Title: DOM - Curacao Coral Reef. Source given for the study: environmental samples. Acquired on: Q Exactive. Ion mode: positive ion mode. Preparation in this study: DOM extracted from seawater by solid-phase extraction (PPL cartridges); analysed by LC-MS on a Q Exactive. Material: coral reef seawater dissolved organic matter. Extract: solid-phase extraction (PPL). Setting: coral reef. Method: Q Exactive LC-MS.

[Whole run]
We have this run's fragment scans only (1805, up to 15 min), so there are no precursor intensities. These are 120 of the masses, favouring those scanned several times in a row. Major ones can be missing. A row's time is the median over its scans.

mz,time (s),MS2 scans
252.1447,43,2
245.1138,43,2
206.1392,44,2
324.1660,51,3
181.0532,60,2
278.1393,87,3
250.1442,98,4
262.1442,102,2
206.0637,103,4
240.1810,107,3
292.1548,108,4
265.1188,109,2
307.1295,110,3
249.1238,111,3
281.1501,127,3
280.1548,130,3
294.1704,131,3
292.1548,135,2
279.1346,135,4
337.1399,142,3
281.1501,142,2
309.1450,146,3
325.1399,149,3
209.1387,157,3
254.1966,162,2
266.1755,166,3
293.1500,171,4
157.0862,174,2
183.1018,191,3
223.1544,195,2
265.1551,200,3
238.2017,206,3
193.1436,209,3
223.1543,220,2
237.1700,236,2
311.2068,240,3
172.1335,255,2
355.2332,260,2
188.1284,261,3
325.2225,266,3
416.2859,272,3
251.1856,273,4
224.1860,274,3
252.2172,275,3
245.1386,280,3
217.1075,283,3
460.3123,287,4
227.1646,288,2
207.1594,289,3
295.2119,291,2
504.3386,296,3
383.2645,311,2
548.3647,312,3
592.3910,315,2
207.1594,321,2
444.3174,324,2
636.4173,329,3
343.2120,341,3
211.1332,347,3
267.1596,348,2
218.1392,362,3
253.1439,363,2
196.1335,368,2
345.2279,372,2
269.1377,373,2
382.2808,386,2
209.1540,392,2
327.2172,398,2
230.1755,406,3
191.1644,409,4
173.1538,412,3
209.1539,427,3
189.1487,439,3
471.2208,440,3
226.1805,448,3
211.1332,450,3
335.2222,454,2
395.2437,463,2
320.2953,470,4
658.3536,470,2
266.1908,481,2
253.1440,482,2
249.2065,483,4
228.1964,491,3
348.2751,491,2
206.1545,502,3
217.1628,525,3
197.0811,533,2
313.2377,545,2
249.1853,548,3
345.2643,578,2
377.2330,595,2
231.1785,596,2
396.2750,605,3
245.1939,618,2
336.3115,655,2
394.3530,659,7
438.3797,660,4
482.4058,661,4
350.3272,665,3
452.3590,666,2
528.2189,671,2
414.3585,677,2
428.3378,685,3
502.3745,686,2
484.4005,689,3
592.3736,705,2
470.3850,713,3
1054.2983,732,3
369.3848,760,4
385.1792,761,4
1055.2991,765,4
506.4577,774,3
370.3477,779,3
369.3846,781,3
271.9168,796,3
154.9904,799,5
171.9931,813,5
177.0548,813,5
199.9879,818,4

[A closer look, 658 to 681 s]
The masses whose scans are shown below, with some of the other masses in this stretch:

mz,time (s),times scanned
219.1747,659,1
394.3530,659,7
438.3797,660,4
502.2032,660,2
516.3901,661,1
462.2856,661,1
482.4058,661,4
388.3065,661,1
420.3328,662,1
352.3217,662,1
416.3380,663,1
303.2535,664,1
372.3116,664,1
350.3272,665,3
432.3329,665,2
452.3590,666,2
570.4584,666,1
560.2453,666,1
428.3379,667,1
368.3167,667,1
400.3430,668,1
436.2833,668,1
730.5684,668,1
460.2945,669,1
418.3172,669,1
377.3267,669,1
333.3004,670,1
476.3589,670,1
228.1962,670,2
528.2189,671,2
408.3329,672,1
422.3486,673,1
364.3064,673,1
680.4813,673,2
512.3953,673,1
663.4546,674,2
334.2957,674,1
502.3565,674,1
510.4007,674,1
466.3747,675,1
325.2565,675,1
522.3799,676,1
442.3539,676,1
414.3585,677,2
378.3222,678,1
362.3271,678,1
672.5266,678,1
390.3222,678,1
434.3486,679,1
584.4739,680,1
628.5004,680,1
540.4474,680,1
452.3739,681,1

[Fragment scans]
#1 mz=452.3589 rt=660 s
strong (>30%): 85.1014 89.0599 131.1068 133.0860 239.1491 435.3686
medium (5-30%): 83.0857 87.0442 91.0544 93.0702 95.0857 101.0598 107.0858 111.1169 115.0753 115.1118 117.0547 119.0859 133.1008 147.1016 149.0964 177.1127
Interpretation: Ion C23H50NO7+, likely [M+NH4]+ of C23H46O7; structure open. Estimated probability 0.92.
Annotated peaks:
- 239.1491 C10H23O6+
- 177.1127 C8H17O4+
- 149.0964 C10H13O+
- 147.1016 C7H15O3+
- 133.1008 C10H13+
- 133.0860 C6H13O3+
- 131.1068 C7H15O2+
- 119.0859 C9H11+
- 117.0547 C5H9O3+
- 115.1118 C7H15O+
- 115.0753 C6H11O2+
- 111.1169 C8H15+
- 107.0858 C8H11+
- 101.0598 C5H9O2+
- 95.0857 C7H11+
- 93.0702 C7H9+
- 91.0544 C7H7+
- 89.0599 C4H9O2+
- 87.0442 C4H7O2+
- 85.1014 C6H13+
- 83.0857 C6H11+

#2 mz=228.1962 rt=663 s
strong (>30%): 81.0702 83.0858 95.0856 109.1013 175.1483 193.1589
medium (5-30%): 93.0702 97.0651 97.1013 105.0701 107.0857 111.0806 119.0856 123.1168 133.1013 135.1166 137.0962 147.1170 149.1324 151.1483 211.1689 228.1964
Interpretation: Ion formula C13H26NO2+; adduct and structure open. Estimated probability 1.00. Likely class: Fatty Acyls.
Annotated peaks:
- 228.1964 precursor
- 211.1689 C13H23O2+
- 193.1589 C13H21O+
- 175.1483 C13H19+
- 151.1483 C11H19+
- 149.1324 C11H17+
- 147.1170 C11H15+
- 135.1166 C10H15+
- 133.1013 C10H13+
- 123.1168 C9H15+
- 119.0856 C9H11+
- 111.0806 C7H11O+
- 109.1013 C8H13+
- 107.0857 C8H11+
- 105.0701 C8H9+
- 97.1013 C7H13+
- 97.0651 C6H9O+
- 95.0856 C7H11+
- 93.0702 C7H9+
- 83.0858 C6H11+
- 81.0702 C6H9+

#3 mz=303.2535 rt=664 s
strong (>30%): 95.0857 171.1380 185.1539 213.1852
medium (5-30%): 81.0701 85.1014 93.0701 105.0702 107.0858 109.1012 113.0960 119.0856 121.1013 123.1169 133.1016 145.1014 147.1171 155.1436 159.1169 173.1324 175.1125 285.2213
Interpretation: Ion C17H35O4+, likely [M+H]+ of C17H34O4; structure open. Estimated probability 0.81.
Annotated peaks:
- 213.1852 C13H25O2+
- 185.1539 C11H21O2+
- 171.1380 C10H19O2+
- 159.1169 C12H15+
- 155.1436 C10H19O+
- 147.1171 C11H15+
- 145.1014 C11H13+
- 133.1016 C10H13+
- 123.1169 C9H15+
- 121.1013 C9H13+
- 119.0856 C9H11+
- 113.0960 C7H13O+
- 109.1012 C8H13+
- 107.0858 C8H11+
- 105.0702 C8H9+
- 95.0857 C7H11+
- 93.0701 C7H9+
- 85.1014 C6H13+
- 81.0701 C6H9+

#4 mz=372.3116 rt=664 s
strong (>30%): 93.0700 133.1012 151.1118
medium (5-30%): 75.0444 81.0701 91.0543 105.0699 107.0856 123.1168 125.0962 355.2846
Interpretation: Ion C21H42NO4+, likely [M+NH4]+ of C21H38O4; structure open. Estimated probability 0.77.
Annotated peaks:
- 355.2846 C21H39O4+
- 151.1118 C10H15O+
- 133.1012 C10H13+
- 125.0962 C8H13O+
- 123.1168 C9H15+
- 107.0856 C8H11+
- 105.0699 C8H9+
- 93.0700 C7H9+
- 91.0543 C7H7+
- 81.0701 C6H9+
- 75.0444 C3H7O2+

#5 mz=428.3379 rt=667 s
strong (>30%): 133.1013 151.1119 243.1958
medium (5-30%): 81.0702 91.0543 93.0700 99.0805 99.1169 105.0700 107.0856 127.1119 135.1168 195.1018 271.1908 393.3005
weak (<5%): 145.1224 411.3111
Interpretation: Ion C24H46NO5+, likely [M+NH4]+ of C24H42O5; structure open. Estimated probability 0.98.
Annotated peaks:
- 411.3111 C24H43O5+
- 393.3005 C24H41O4+
- 271.1908 C15H27O4+
- 243.1958 C14H27O3+
- 195.1018 C11H15O3+
- 151.1119 C10H15O+
- 145.1224 C8H17O2+
- 135.1168 C10H15+
- 133.1013 C10H13+
- 127.1119 C8H15O+
- 107.0856 C8H11+
- 105.0700 C8H9+
- 99.1169 C7H15+
- 99.0805 C6H11O+
- 93.0700 C7H9+
- 91.0543 C7H7+
- 81.0702 C6H9+

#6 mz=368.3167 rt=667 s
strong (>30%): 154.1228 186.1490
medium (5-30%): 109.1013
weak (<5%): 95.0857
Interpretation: Ion C22H42NO3+, likely [M+H]+ of C22H41NO3; structure open. Estimated probability 0.98.
Annotated peaks:
- 186.1490 C10H20NO2+
- 154.1228 C9H16NO+
- 109.1013 C8H13+
- 95.0857 C7H11+

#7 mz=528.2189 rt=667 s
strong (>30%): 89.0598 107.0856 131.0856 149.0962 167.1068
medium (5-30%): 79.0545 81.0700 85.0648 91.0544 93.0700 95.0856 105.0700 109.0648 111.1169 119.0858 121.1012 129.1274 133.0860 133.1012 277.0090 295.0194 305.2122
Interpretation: Small ions: 167.1068 C10H15O2+, 149.0962 C10H13O+, 133.1012 C10H13+, 133.0860 C6H13O3+, 131.0856 C10H11+, 129.1274 C8H17O+, 121.1012 C9H13+, 119.0858 C9H11+, 111.1169 C8H15+, 109.0648 C7H9O+, 107.0856 C8H11+, 105.0700 C8H9+, 95.0856 C7H11+, 93.0700 C7H9+, 91.0544 C7H7+, 89.0598 C4H9O2+, 85.0648 C5H9O+, 81.0700 C6H9+, 79.0545 C6H7+. Possible markers: 133.0860 (polyethylene glycol unit), 89.0598 (polyethylene glycol unit). Formula candidates: C23H34N3O11+, score 0.08.

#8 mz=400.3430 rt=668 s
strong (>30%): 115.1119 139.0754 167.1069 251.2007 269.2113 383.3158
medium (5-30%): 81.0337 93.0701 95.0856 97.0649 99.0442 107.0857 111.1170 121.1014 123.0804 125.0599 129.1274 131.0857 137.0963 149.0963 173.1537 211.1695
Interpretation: Ion formula C23H46NO4+; adduct and structure open. Estimated probability 0.99.
Annotated peaks:
- 383.3158 C23H43O4+
- 269.2113 C16H29O3+
- 211.1695 C13H23O2+
- 173.1537 C10H21O2+
- 167.1069 C10H15O2+
- 149.0963 C10H13O+
- 139.0754 C8H11O2+
- 137.0963 C9H13O+
- 131.0857 C10H11+
- 129.1274 C8H17O+
- 125.0599 C7H9O2+
- 123.0804 C8H11O+
- 121.1014 C9H13+
- 115.1119 C7H15O+
- 111.1170 C8H15+
- 107.0857 C8H11+
- 99.0442 C5H7O2+
- 97.0649 C6H9O+
- 95.0856 C7H11+
- 93.0701 C7H9+
- 81.0337 C5H5O+

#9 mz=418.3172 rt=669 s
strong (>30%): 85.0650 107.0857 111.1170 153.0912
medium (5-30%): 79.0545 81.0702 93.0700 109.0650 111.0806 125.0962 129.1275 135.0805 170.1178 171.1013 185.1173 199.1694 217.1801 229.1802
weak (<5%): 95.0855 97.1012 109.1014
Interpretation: Ion C22H44NO6+, likely [M+NH4]+ of C22H40O6; structure open. Estimated probability 0.92.
Annotated peaks:
- 229.1802 C13H25O3+
- 217.1801 C12H25O3+
- 199.1694 C12H23O2+
- 185.1173 C10H17O3+
- 171.1013 C9H15O3+
- 170.1178 C9H16NO2+
- 153.0912 C9H13O2+
- 135.0805 C9H11O+
- 129.1275 C8H17O+
- 125.0962 C8H13O+
- 111.1170 C8H15+
- 111.0806 C7H11O+
- 109.1014 C8H13+
- 109.0650 C7H9O+
- 107.0857 C8H11+
- 97.1012 C7H13+
- 95.0855 C7H11+
- 93.0700 C7H9+
- 85.0650 C5H9O+
- 81.0702 C6H9+
- 79.0545 C6H7+

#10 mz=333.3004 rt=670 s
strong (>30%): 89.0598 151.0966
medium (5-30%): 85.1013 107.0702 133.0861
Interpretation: Ion formula C19H41O4+; adduct and structure open. Estimated probability 1.00. Likely class: Organooxygen compounds.
Annotated peaks:
- 151.0966 C6H15O4+
- 107.0702 C4H11O3+
- 85.1013 C6H13+

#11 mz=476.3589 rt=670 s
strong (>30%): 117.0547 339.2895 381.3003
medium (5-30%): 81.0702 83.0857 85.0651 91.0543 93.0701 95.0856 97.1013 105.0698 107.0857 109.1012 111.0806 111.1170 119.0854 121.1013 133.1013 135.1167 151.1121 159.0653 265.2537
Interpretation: Ion C25H50NO7+, likely [M+NH4]+ of C25H46O7; structure open. Estimated probability 0.92.
Ranked candidates for C25H46O7 [M+NH4]+:
- CCCCCCCCCCCCCCCC(CC(=O)OC(CO)COC(C)=O)OC(C)=O: 9%
- not listed: 91%
Annotated peaks:
- 381.3003 C23H41O4+
- 339.2895 C21H39O3+
- 265.2537 C18H33O+
- 159.0653 C7H11O4+
- 151.1121 C10H15O+
- 135.1167 C10H15+
- 133.1013 C10H13+
- 121.1013 C9H13+
- 119.0854 C9H11+
- 117.0547 C5H9O3+
- 111.1170 C8H15+
- 111.0806 C7H11O+
- 109.1012 C8H13+
- 107.0857 C8H11+
- 105.0698 C8H9+
- 97.1013 C7H13+
- 95.0856 C7H11+
- 93.0701 C7H9+
- 91.0543 C7H7+
- 85.0651 C5H9O+
- 83.0857 C6H11+
- 81.0702 C6H9+

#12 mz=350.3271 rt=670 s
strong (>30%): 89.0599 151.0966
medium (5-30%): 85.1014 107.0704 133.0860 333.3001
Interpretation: [M+NH4]+ of C19H40O4; a weak lead is 2-[2-(2-tridecoxyethoxy)ethoxy]ethanol, CCCCCCCCCCCCCOCCOCCOCCO or something close to it. Estimated probability 0.58.
Annotated peaks:
- 333.3001 C19H41O4+
- 151.0966 C6H15O4+
- 107.0704 C4H11O3+
- 85.1014 C6H13+

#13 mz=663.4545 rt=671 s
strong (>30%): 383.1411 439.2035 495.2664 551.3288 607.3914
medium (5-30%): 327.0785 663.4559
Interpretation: [M+H]+ of Tris(2,4-di-tert-butylphenyl)phosphate (C42H63O4P); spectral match. CC(C)(C)c1ccc(OP(=O)(Oc2ccc(C(C)(C)C)cc2C(C)(C)C)Oc2ccc(C(C)(C)C)cc2C(C)(C)C)c(C(C)(C)C)c1. (Organic acids and derivatives / Organic phosphoric acids and derivatives).
Annotated peaks:
- 663.4559 precursor
- 607.3914 C38H56O4P+
- 551.3288 C34H48O4P+
- 495.2664 C30H40O4P+
- 439.2035 C26H32O4P+
- 383.1411 C22H24O4P+

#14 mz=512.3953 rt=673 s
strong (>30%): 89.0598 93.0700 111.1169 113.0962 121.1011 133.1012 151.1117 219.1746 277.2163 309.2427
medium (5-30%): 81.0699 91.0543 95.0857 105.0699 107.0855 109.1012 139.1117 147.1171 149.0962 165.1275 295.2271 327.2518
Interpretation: Tentative composition C29H54NO6+. Estimated probability 0.84.
Annotated peaks:
- 309.2427 C19H33O3+
- 295.2271 C18H31O3+
- 277.2163 C18H29O2+
- 219.1746 C15H23O+
- 165.1275 C11H17O+
- 151.1117 C10H15O+
- 149.0962 C10H13O+
- 147.1171 C11H15+
- 139.1117 C9H15O+
- 133.1012 C10H13+
- 121.1011 C9H13+
- 113.0962 C7H13O+
- 111.1169 C8H15+
- 109.1012 C8H13+
- 107.0855 C8H11+
- 105.0699 C8H9+
- 95.0857 C7H11+
- 93.0700 C7H9+
- 91.0543 C7H7+
- 81.0699 C6H9+

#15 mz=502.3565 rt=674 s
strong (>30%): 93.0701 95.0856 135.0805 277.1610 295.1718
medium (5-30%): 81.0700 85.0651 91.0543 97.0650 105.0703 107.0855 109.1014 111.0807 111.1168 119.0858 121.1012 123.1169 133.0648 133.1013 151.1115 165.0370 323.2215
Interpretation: Small ions: 151.1115 C10H15O+, 135.0805 C9H11O+, 133.1013 C10H13+, 123.1169 C9H15+, 121.1012 C9H13+, 119.0858 C9H11+, 111.1168 C8H15+, 111.0807 C7H11O+, 109.1014 C8H13+, 107.0855 C8H11+, 105.0703 C8H9+, 97.0650 C6H9O+, 95.0856 C7H11+, 93.0701 C7H9+, 91.0543 C7H7+, 85.0651 C5H9O+, 81.0700 C6H9+. Possible markers: 91.0543 (benzyl or tropylium).

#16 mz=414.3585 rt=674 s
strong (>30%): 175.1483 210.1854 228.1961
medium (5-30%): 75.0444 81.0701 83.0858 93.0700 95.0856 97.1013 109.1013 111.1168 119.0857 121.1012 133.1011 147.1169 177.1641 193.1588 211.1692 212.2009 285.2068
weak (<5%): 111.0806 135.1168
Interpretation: Tentative composition C24H48NO4+. Estimated probability 0.85.
Annotated peaks:
- 285.2068 C16H29O4+
- 228.1961 C13H26NO2+
- 212.2009 C13H26NO+
- 211.1692 C13H23O2+
- 210.1854 C13H24NO+
- 193.1588 C13H21O+
- 177.1641 C13H21+
- 175.1483 C13H19+
- 147.1169 C11H15+
- 135.1168 C10H15+
- 133.1011 C10H13+
- 121.1012 C9H13+
- 119.0857 C9H11+
- 111.1168 C8H15+
- 111.0806 C7H11O+
- 109.1013 C8H13+
- 97.1013 C7H13+
- 95.0856 C7H11+
- 93.0700 C7H9+
- 83.0858 C6H11+
- 81.0701 C6H9+
- 75.0444 C3H7O2+

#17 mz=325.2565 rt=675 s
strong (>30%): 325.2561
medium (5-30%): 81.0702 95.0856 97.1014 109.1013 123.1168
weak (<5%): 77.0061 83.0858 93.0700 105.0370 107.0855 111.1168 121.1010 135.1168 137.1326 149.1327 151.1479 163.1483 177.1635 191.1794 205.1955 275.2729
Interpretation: Tentative composition C20H37OS+. Estimated probability 0.53.
Annotated peaks:
- 325.2561 precursor
- 275.2729 C20H35+
- 205.1955 C15H25+
- 191.1794 C14H23+
- 177.1635 C13H21+
- 163.1483 C12H19+
- 151.1479 C11H19+
- 149.1327 C11H17+
- 137.1326 C10H17+
- 135.1168 C10H15+
- 123.1168 C9H15+
- 121.1010 C9H13+
- 111.1168 C8H15+
- 109.1013 C8H13+
- 107.0855 C8H11+
- 105.0370 C4H9OS+
- 97.1014 C7H13+
- 95.0856 C7H11+
- 93.0700 C7H9+
- 83.0858 C6H11+
- 81.0702 C6H9+
- 77.0061 C2H5OS+

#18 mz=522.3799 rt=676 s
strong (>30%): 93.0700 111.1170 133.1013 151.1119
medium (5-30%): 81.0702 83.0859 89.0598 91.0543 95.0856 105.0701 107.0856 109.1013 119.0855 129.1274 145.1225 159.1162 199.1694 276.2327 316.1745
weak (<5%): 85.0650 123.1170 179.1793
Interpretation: Ion formula C30H52NO6+; adduct and structure open. Estimated probability 0.98.
Annotated peaks:
- 276.2327 C18H30NO+
- 199.1694 C12H23O2+
- 179.1793 C13H23+
- 159.1162 C12H15+
- 151.1119 C10H15O+
- 145.1225 C8H17O2+
- 133.1013 C10H13+
- 129.1274 C8H17O+
- 123.1170 C9H15+
- 119.0855 C9H11+
- 111.1170 C8H15+
- 109.1013 C8H13+
- 107.0856 C8H11+
- 105.0701 C8H9+
- 95.0856 C7H11+
- 93.0700 C7H9+
- 91.0543 C7H7+
- 85.0650 C5H9O+
- 83.0859 C6H11+
- 81.0702 C6H9+

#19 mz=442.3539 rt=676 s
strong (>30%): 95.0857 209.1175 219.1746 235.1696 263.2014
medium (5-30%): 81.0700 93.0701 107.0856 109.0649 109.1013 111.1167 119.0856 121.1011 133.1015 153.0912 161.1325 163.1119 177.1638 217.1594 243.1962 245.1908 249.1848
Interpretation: Ion C25H48NO5+, likely [M+NH4]+ of C25H44O5; structure open. A better scan would help confirm this. Estimated probability 0.81.
Annotated peaks:
- 243.1962 C14H27O3+
- 235.1696 C15H23O2+
- 219.1746 C15H23O+
- 217.1594 C15H21O+
- 209.1175 C12H17O3+
- 177.1638 C13H21+
- 163.1119 C11H15O+
- 161.1325 C12H17+
- 153.0912 C9H13O2+
- 133.1015 C10H13+
- 121.1011 C9H13+
- 119.0856 C9H11+
- 111.1167 C8H15+
- 109.1013 C8H13+
- 109.0649 C7H9O+
- 107.0856 C8H11+
- 95.0857 C7H11+
- 93.0701 C7H9+
- 81.0700 C6H9+

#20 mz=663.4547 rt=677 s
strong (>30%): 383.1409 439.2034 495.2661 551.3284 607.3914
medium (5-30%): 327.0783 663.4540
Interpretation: C42H63O4P, seen as [M+H]+. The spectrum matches Tris(2,4-di-tert-butylphenyl)phosphate, CC(C)(C)c1ccc(OP(=O)(Oc2ccc(C(C)(C)C)cc2C(C)(C)C)Oc2ccc(C(C)(C)C)cc2C(C)(C)C)c(C(C)(C)C)c1 (MSI level 2).
Annotated peaks:
- 663.4540 precursor
- 607.3914 C38H56O4P+
- 551.3284 C34H48O4P+
- 495.2661 C30H40O4P+
- 439.2034 C26H32O4P+
- 383.1409 C22H24O4P+

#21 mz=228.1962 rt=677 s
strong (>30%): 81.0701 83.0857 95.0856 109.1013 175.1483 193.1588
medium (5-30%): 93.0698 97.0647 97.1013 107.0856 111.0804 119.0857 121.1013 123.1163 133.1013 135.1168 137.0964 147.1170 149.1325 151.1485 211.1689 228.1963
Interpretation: Ion formula C13H26NO2+; adduct and structure open. Estimated probability 1.00. Likely class: Fatty Acyls.
Annotated peaks:
- 228.1963 precursor
- 211.1689 C13H23O2+
- 193.1588 C13H21O+
- 175.1483 C13H19+
- 151.1485 C11H19+
- 149.1325 C11H17+
- 147.1170 C11H15+
- 135.1168 C10H15+
- 133.1013 C10H13+
- 123.1163 C9H15+
- 121.1013 C9H13+
- 119.0857 C9H11+
- 111.0804 C7H11O+
- 109.1013 C8H13+
- 107.0856 C8H11+
- 97.1013 C7H13+
- 97.0647 C6H9O+
- 95.0856 C7H11+
- 93.0698 C7H9+
- 83.0857 C6H11+
- 81.0701 C6H9+

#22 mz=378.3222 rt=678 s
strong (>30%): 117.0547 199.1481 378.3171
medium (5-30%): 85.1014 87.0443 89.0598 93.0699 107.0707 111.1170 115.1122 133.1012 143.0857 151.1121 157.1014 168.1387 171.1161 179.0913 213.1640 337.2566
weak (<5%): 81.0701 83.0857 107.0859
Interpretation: Formula candidates: C20H44NO5+, score 0.73. Under C20H44NO5+: assigned ions: 199.1481 C15H19+, 179.0913 C7H15O5+, 171.1161 C13H15+, 168.1387 C10H18NO+, 157.1014 C12H13+, 151.1121 C10H15O+, 143.0857 C11H11+, 133.1012 C10H13+, 117.0547 C5H9O3+, 115.1122 C7H15O+, 111.1170 C8H15+, 107.0859 C8H11+, 107.0707 C4H11O3+, 93.0699 C7H9+, 87.0443 C4H7O2+, 85.1014 C6H13+, 83.0857 C6H11+, 81.0701 C6H9+.

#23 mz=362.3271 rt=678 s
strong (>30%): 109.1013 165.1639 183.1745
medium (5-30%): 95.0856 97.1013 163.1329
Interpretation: Ion C20H44NO4+, likely [M+NH4]+ of C20H40O4; structure open. Estimated probability 0.98.
Annotated peaks:
- 183.1745 C12H23O+
- 165.1639 C12H21+
- 163.1329 C8H19O3+
- 109.1013 C8H13+
- 97.1013 C7H13+
- 95.0856 C7H11+

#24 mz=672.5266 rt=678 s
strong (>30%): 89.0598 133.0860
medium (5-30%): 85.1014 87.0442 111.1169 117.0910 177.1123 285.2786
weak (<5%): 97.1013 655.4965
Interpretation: Ion C34H74NO11+, likely [M+NH4]+ of C34H70O11; structure open. Estimated probability 0.98.
Ranked candidates for C34H70O11 [M+NH4]+:
- CCCCCCCCCCCCCCOCCOCCOCCOCCOCCOCCOCCOCCOCCOCCO: 50%
- not listed: 50%
Annotated peaks:
- 285.2786 C18H37O2+
- 177.1123 C8H17O4+
- 133.0860 C6H13O3+
- 117.0910 C6H13O2+
- 111.1169 C8H15+
- 97.1013 C7H13+
- 89.0598 C4H9O2+
- 87.0442 C4H7O2+
- 85.1014 C6H13+

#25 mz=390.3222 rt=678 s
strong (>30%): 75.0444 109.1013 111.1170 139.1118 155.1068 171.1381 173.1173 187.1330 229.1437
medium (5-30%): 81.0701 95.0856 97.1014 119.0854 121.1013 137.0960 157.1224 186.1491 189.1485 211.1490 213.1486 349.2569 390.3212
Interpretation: Tentative composition C21H44NO5+. Estimated probability 0.67.
Annotated peaks:
- 390.3212 precursor
- 213.1486 C12H21O3+
- 211.1490 C16H19+
- 189.1485 C10H21O3+
- 187.1330 C10H19O3+
- 186.1491 C10H20NO2+
- 173.1173 C9H17O3+
- 171.1381 C10H19O2+
- 157.1224 C9H17O2+
- 155.1068 C9H15O2+
- 139.1118 C9H15O+
- 137.0960 C9H13O+
- 121.1013 C9H13+
- 119.0854 C9H11+
- 111.1170 C8H15+
- 109.1013 C8H13+
- 97.1014 C7H13+
- 95.0856 C7H11+
- 81.0701 C6H9+
- 75.0444 C3H7O2+

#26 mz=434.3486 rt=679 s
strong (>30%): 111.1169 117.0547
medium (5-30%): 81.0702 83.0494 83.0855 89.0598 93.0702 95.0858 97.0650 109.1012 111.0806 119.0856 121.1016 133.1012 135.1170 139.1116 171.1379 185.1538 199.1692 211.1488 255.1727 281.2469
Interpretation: Ion C23H48NO6+, likely [M+NH4]+ of C23H44O6; structure open. A better scan would help confirm this. Estimated probability 0.83.
Annotated peaks:
- 211.1488 C16H19+
- 199.1692 C12H23O2+
- 185.1538 C11H21O2+
- 171.1379 C10H19O2+
- 139.1116 C9H15O+
- 135.1170 C10H15+
- 133.1012 C10H13+
- 121.1016 C9H13+
- 119.0856 C9H11+
- 117.0547 C5H9O3+
- 111.1169 C8H15+
- 111.0806 C7H11O+
- 109.1012 C8H13+
- 97.0650 C6H9O+
- 95.0858 C7H11+
- 93.0702 C7H9+
- 83.0855 C6H11+
- 83.0494 C5H7O+
- 81.0702 C6H9+

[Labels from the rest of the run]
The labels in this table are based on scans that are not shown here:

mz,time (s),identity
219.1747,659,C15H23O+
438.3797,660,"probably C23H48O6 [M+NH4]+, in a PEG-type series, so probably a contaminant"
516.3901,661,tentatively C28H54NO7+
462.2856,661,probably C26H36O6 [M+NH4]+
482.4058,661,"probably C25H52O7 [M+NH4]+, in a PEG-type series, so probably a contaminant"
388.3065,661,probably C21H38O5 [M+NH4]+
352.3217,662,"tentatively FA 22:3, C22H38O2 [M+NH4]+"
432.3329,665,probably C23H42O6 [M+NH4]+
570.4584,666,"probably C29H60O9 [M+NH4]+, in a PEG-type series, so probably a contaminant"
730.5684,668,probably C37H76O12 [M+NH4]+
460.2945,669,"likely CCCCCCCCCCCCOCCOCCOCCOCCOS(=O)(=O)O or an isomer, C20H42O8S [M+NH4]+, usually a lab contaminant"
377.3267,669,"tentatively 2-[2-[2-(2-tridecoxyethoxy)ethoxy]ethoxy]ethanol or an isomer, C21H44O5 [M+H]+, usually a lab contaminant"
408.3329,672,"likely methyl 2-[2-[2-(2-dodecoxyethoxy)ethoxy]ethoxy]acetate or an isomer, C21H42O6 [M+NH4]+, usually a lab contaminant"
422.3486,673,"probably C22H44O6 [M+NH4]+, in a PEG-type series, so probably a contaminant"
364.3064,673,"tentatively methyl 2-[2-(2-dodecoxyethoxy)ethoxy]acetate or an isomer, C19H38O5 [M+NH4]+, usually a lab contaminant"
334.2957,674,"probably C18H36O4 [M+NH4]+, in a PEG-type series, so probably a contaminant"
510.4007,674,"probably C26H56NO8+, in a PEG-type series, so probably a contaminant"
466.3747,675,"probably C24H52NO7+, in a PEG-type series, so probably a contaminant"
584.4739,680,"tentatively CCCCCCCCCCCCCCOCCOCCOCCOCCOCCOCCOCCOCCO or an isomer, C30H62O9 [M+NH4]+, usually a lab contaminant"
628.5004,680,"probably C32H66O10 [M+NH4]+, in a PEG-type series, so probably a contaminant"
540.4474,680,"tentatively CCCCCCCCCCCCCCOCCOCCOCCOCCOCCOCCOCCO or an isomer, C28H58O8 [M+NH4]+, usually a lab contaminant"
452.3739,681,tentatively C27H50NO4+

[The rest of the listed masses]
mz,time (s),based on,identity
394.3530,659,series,"probably an ethoxylated polymer, one of a series with steps of C2H4O"
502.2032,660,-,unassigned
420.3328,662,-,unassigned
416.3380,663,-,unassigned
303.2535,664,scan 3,probably C17H34O4 [M+H]+
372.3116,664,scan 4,probably C21H38O4 [M+NH4]+
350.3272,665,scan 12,"tentatively 2-[2-(2-tridecoxyethoxy)ethoxy]ethanol or an isomer, C19H40O4 [M+NH4]+, usually a lab contaminant"
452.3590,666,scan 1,probably C23H46O7 [M+NH4]+
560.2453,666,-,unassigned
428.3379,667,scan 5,probably C24H42O5 [M+NH4]+
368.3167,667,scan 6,probably C22H41NO3 [M+H]+
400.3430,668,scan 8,C23H46NO4+
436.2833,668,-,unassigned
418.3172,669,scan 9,probably C22H40O6 [M+NH4]+
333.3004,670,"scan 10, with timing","probably [M+H]+ of the molecule that gives 350.3272 (tentatively 2-[2-(2-tridecoxyethoxy)ethoxy]ethanol or an isomer), usually a lab contaminant"
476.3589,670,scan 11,probably C25H46O7 [M+NH4]+
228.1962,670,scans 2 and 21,C13H26NO2+
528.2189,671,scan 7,unassigned
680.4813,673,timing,"probably [M+NH4]+ of the molecule that gives 663.4546 (putatively Tris(2,4-di-tert-butylphenyl)phosphate), usually a lab contaminant"
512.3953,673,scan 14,tentatively C29H54NO6+
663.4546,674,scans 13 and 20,"putatively Tris(2,4-di-tert-butylphenyl)phosphate, C42H63O4P [M+H]+, usually a lab contaminant"
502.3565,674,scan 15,unassigned
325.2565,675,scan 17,tentatively C20H37OS+
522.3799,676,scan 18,C30H52NO6+
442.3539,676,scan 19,probably C25H44O5 [M+NH4]+
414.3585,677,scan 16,tentatively C24H48NO4+
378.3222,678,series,"probably an ethoxylated polymer, one of a series with steps of C2H4O"
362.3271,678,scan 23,probably C20H40O4 [M+NH4]+
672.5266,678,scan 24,"probably C34H70O11 [M+NH4]+, in a PEG-type series, so probably a contaminant"
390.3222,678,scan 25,tentatively C21H44NO5+
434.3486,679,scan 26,probably C23H44O6 [M+NH4]+

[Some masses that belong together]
- At 665 s, 2 masses probably come from one molecule, tentatively 2-[2-(2-tridecoxyethoxy)ethoxy]ethanol or an isomer (C19H40O4), usually a lab contaminant: 350.3272 [M+NH4]+ and 333.3004 [M+H]+.
- At 674 s, 2 masses probably come from one molecule, putatively Tris(2,4-di-tert-butylphenyl)phosphate (C42H63O4P), usually a lab contaminant: 663.4546 [M+H]+ and 680.4813 [M+NH4]+.